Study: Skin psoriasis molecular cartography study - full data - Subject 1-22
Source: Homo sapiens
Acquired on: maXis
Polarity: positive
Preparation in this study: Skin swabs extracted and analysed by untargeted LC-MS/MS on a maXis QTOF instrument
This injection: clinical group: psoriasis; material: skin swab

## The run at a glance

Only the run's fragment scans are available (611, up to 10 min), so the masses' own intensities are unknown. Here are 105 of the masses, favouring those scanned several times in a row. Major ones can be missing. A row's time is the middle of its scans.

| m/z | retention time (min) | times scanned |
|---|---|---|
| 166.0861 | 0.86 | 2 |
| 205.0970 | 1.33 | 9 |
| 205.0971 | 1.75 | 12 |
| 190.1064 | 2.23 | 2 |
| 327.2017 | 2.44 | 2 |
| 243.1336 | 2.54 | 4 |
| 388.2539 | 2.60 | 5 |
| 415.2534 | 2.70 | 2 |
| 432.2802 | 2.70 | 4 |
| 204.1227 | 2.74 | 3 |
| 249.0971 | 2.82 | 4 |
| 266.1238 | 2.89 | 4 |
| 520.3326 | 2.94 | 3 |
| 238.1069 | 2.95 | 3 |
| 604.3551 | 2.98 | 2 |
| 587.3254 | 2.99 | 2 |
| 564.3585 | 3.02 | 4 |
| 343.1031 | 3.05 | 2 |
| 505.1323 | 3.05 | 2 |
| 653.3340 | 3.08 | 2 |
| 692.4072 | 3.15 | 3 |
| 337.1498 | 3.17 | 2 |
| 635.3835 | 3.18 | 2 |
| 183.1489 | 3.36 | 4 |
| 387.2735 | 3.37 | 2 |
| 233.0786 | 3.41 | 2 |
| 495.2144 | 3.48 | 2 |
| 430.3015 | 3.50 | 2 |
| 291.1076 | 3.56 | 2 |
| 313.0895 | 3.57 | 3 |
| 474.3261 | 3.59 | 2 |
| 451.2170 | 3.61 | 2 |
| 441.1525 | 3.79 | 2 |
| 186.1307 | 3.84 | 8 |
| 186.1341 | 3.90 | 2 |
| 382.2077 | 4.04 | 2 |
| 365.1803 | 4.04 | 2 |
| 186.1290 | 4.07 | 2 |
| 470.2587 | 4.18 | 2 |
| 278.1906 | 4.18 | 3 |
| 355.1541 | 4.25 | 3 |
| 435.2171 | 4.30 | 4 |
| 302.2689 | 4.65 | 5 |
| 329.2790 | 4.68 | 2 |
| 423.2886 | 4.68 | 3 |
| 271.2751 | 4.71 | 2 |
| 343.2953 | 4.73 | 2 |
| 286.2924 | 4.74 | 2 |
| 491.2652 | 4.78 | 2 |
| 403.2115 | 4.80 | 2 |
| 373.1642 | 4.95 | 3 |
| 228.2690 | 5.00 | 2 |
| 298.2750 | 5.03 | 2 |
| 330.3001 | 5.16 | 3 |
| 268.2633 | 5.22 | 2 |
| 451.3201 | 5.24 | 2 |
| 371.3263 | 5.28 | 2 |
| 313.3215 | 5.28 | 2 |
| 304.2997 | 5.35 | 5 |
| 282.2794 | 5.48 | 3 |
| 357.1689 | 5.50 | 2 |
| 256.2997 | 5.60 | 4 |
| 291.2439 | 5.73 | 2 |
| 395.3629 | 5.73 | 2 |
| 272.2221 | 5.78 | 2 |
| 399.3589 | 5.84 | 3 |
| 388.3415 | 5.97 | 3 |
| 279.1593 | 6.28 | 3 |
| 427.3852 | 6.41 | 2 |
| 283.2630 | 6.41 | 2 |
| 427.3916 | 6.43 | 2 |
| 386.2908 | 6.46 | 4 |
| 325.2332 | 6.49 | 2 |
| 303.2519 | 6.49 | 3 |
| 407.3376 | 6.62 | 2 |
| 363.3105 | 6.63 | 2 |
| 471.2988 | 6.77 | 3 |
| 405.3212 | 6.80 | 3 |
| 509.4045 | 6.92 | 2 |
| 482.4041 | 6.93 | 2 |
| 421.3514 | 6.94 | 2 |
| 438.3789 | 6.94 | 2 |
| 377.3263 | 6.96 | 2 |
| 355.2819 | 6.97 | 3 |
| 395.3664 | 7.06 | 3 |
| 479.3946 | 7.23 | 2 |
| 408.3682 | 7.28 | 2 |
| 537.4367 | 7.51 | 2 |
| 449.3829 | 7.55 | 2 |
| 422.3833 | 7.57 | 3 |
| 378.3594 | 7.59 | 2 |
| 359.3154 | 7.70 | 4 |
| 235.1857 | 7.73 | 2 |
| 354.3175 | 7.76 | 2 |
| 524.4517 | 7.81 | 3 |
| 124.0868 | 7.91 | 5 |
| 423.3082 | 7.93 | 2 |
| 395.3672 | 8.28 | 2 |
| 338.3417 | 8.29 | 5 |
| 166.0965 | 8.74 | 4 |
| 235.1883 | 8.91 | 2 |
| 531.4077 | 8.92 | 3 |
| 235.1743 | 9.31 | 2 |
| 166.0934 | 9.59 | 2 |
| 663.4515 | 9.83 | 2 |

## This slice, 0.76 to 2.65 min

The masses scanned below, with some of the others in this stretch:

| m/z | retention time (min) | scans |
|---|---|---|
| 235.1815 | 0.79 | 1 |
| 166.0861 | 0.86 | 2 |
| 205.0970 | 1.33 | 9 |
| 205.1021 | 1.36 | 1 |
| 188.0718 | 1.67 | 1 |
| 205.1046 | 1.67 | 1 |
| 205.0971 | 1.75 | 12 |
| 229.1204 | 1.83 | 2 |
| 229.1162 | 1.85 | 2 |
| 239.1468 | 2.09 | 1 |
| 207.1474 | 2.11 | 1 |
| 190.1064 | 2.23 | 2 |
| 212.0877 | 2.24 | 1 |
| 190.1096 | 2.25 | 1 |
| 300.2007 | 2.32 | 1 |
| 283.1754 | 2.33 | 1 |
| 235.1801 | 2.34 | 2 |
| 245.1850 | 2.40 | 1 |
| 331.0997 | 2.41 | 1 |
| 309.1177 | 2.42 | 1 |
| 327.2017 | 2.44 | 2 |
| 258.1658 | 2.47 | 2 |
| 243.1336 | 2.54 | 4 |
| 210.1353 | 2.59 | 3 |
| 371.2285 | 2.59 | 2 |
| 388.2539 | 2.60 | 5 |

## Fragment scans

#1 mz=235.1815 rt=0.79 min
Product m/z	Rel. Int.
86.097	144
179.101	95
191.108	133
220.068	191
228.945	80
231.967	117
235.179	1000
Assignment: The ion is C14H23N2O+. A better scan would help confirm this.

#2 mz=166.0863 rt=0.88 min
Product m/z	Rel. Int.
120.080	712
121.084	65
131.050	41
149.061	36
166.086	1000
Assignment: Best ion formula, uncertain: C9H12NO2+. A better scan would help confirm this. (p = 0.60).
Peak assignments:
  m/z 166.086 precursor
  m/z 120.080 C8H10N+ (loss of CH2O2)
Chance of each structure:
  Cinnamic acid, O=C(O)C=Cc1ccccc1 as [M+NH4]+ (0.22)
  Phenylalanine, NC(Cc1ccccc1)C(=O)O as [M+H]+ (0.04)
  other (0.74)

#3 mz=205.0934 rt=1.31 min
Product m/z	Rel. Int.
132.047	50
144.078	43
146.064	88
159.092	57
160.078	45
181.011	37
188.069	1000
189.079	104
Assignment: Tentative formulas, best first: C9H12F3N2+ 0.37.

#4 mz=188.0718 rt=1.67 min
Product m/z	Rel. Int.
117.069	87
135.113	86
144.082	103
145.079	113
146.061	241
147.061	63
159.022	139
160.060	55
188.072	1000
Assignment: Best ion formula, uncertain: C11H10NO2+.

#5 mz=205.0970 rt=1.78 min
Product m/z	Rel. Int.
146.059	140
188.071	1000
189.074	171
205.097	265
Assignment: [M+H]+ of C11H12N2O2, probably Tryptophan, NC(Cc1c[nH]c2ccccc12)C(=O)O. (p = 0.82). Likely class: Indoles and derivatives.
Peak assignments:
  m/z 205.097 precursor
  m/z 188.071 C11H10NO2+ (loss of NH3)
  m/z 146.059 C9H8NO+ (loss of C2H5NO)
Chance of each structure for C11H12N2O2 [M+H]+:
  Tryptophan, NC(Cc1c[nH]c2ccccc12)C(=O)O (0.82)
  other (0.18)

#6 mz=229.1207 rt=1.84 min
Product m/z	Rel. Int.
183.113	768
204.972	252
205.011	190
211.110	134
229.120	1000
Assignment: Best ion formula, uncertain: C13H18NaO2+. A better scan would help confirm this. (p = 0.77).
Peak assignments:
  m/z 229.120 precursor
  m/z 211.110 C13H16NaO+ (loss of H2O)
Chance of each structure for C13H18O2 [M+Na]+:
  Setogepram, CCCCCc1cccc(CC(=O)O)c1 (0.24)
  other (0.76)

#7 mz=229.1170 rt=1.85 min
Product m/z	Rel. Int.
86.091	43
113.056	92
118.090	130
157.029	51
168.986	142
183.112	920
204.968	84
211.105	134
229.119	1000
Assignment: Likely formula C10H16N2O4 ([M+H]+, ion C10H17N2O4+). (p = 0.86). Likely class: Carboxylic acids and derivatives. A better scan would help confirm this.
Peak assignments:
  m/z 229.119 precursor
  m/z 183.112 C9H15N2O2+ (loss of CH2O2)
Chance of each structure for C10H16N2O4 [M+H]+:
  Pyroglutamylvaline, CC(C)C(NC(=O)C1CCC(=O)N1)C(=O)O (0.28)
  3-(3,6-dioxo-5-propan-2-ylpiperazin-2-yl)propanoic acid, CC(C)C1NC(=O)C(CCC(=O)O)NC1=O (0.10)
  other (0.62)

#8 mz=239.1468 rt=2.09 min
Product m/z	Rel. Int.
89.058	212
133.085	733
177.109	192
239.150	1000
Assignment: [M+H]+ of C10H22O6, probably pentaethylene glycol, OCCOCCOCCOCCOCCO. (p = 0.83). Likely class: Organooxygen compounds. A better scan would help confirm this.
Peak assignments:
  m/z 239.150 precursor
  m/z 133.085 C6H13O3+ (loss of C4H10O3)
Chance of each structure for C10H22O6 [M+H]+:
  pentaethylene glycol, OCCOCCOCCOCCOCCO (0.83)
  other (0.17)

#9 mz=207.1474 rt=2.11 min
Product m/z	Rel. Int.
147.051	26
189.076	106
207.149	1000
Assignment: Best ion formula, uncertain: C12H19N2O+. A better scan would help confirm this.

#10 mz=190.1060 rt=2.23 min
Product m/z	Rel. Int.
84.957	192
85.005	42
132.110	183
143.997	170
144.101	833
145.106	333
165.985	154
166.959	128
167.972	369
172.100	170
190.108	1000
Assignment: The ion is C8H16NO4+. A better scan would help confirm this.

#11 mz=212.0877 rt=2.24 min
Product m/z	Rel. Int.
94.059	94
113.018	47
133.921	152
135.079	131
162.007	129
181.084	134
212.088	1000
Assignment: Best ion formula, uncertain: C8H15NNaO4+. Another ion of the same compound would help confirm this.

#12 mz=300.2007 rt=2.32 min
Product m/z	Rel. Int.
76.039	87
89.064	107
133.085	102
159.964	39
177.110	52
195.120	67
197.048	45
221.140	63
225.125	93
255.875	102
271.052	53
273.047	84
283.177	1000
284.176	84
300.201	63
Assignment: Best ion formula, uncertain: C12H30NO7+. Another ion of the same compound would help confirm this.

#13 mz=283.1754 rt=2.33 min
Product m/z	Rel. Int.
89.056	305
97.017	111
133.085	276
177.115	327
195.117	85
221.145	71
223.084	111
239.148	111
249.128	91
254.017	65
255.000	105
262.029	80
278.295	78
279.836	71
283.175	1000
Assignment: The ion is C12H27O7+.

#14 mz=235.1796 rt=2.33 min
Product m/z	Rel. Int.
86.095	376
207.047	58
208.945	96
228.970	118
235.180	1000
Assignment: The ion is C14H23N2O+. A better scan would help confirm this.

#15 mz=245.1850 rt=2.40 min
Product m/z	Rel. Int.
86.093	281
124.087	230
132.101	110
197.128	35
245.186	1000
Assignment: [M+H]+ of C12H24N2O3; a weak lead is Leucylleucine, CC(C)CC(N)C(=O)NC(CC(C)C)C(=O)O or something close to it. (p = 0.51). Likely class: Carboxylic acids and derivatives.
Peak assignments:
  m/z 245.186 precursor
  m/z 197.128 C10H17N2O2+
  m/z 132.101 C6H14NO2+ (loss of C6H11NO)

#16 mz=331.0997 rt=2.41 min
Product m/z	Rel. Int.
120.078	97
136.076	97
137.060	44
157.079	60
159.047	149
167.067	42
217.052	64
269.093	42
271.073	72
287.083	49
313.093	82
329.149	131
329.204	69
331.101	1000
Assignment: The ion is C12H20NaO9+. Another ion of the same compound would help confirm this.

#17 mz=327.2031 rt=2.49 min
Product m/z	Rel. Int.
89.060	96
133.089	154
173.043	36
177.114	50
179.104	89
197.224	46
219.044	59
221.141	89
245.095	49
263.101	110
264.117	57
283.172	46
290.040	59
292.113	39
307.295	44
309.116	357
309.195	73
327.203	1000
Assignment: The ion is C14H31O8+. A better scan would help confirm this.

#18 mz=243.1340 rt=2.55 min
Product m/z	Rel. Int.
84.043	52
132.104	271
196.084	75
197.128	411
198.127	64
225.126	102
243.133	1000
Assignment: Likely formula C11H18N2O4 ([M+H]+, ion C11H19N2O4+). (p = 0.82). Likely class: Carboxylic acids and derivatives.
Peak assignments:
  m/z 243.133 precursor
  m/z 197.128 C10H17N2O2+ (loss of CH2O2)
  m/z 196.084 C9H12N2O3+•
  m/z 84.043 C4H6NO+ (loss of C7H13NO3)
Chance of each structure for C11H18N2O4 [M+H]+:
  Pyroglutamylleucine, CC(C)CC(NC(=O)C1CCC(=O)N1)C(=O)O (0.43)
  PyroglutamylIsoleucine, CCC(C)C(NC(=O)C1CCC(=O)N1)C(=O)O (0.09)
  other (0.48)

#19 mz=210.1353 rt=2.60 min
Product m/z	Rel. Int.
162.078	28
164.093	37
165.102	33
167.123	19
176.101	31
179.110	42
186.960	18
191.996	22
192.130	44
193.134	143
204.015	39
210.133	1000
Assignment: The ion is C9H16N5O+.

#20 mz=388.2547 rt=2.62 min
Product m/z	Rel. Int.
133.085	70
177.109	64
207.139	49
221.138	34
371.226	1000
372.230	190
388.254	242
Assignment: [M+NH4]+ of C16H34O9, probably Octaethylene glycol, OCCOCCOCCOCCOCCOCCOCCOCCO. (p = 0.85). Likely class: Organooxygen compounds. A better scan would help confirm this.
Peak assignments:
  m/z 388.254 precursor
  m/z 371.226 C16H35O9+ (loss of NH3)
  m/z 207.139 C13H19O2+
  m/z 133.085 C6H13O3+
Chance of each structure for C16H34O9 [M+NH4]+:
  Octaethylene glycol, OCCOCCOCCOCCOCCOCCOCCOCCO (0.85)
  other (0.15)

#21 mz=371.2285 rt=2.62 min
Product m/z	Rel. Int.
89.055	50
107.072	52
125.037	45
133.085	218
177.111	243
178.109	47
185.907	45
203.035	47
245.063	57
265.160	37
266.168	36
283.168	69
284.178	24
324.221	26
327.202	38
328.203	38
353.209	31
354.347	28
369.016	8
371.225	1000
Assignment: Elutes with scan 20, and together they fit one molecule, C16H34O9, as [M+NH4]+ there and [M+H]+ here. So this ion is probably C16H35O9+.

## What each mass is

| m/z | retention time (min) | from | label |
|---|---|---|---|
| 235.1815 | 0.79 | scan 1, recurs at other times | probably C14H23N2O+ (perhaps background, or a peak's tail) |
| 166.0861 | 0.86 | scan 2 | tentatively C9H12NO2+ |
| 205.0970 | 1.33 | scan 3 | unassigned |
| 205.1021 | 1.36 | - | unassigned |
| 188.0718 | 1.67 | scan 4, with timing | probably [M+H-NH3]+ of the molecule that gives 205.0971 (likely Tryptophan) |
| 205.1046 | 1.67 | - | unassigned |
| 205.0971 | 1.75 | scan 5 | likely Tryptophan, C11H12N2O2 [M+H]+ |
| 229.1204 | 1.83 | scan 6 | tentatively C13H18NaO2+ |
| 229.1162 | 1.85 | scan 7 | probably C10H16N2O4 [M+H]+ |
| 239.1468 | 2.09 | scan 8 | likely pentaethylene glycol, C10H22O6 [M+H]+, usually a lab contaminant |
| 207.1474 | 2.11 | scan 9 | tentatively C12H19N2O+ |
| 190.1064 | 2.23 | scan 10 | probably C8H16NO4+ |
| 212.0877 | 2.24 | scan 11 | tentatively C8H15NNaO4+ |
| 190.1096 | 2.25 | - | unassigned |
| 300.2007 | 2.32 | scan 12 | tentatively C12H30NO7+ |
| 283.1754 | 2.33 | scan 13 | probably C12H27O7+, in a PEG-type series, so probably a contaminant |
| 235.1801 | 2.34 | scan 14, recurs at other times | probably C14H23N2O+ (perhaps background, or a peak's tail) |
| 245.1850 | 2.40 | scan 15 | tentatively Leucylleucine or an isomer, C12H24N2O3 [M+H]+ |
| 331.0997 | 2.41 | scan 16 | probably C12H20NaO9+ |
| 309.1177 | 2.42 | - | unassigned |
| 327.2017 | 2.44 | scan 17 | probably C14H31O8+, in a PEG-type series, so probably a contaminant |
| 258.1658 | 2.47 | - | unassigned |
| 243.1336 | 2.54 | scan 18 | probably C11H18N2O4 [M+H]+ |
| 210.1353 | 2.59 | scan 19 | probably C9H16N5O+ |
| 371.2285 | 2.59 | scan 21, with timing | probably [M+H]+ of the molecule that gives 388.2539 (likely Octaethylene glycol), usually a lab contaminant |
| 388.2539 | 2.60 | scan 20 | likely Octaethylene glycol, C16H34O9 [M+NH4]+, usually a lab contaminant |

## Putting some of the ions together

- At 1.75 min, 2 masses probably come from one molecule, likely Tryptophan (C11H12N2O2): 205.0971 [M+H]+ and 188.0718 [M+H-NH3]+.
- At 2.60 min, 2 masses probably come from one molecule, likely Octaethylene glycol (C16H34O9), usually a lab contaminant: 388.2539 [M+NH4]+ and 371.2285 [M+H]+.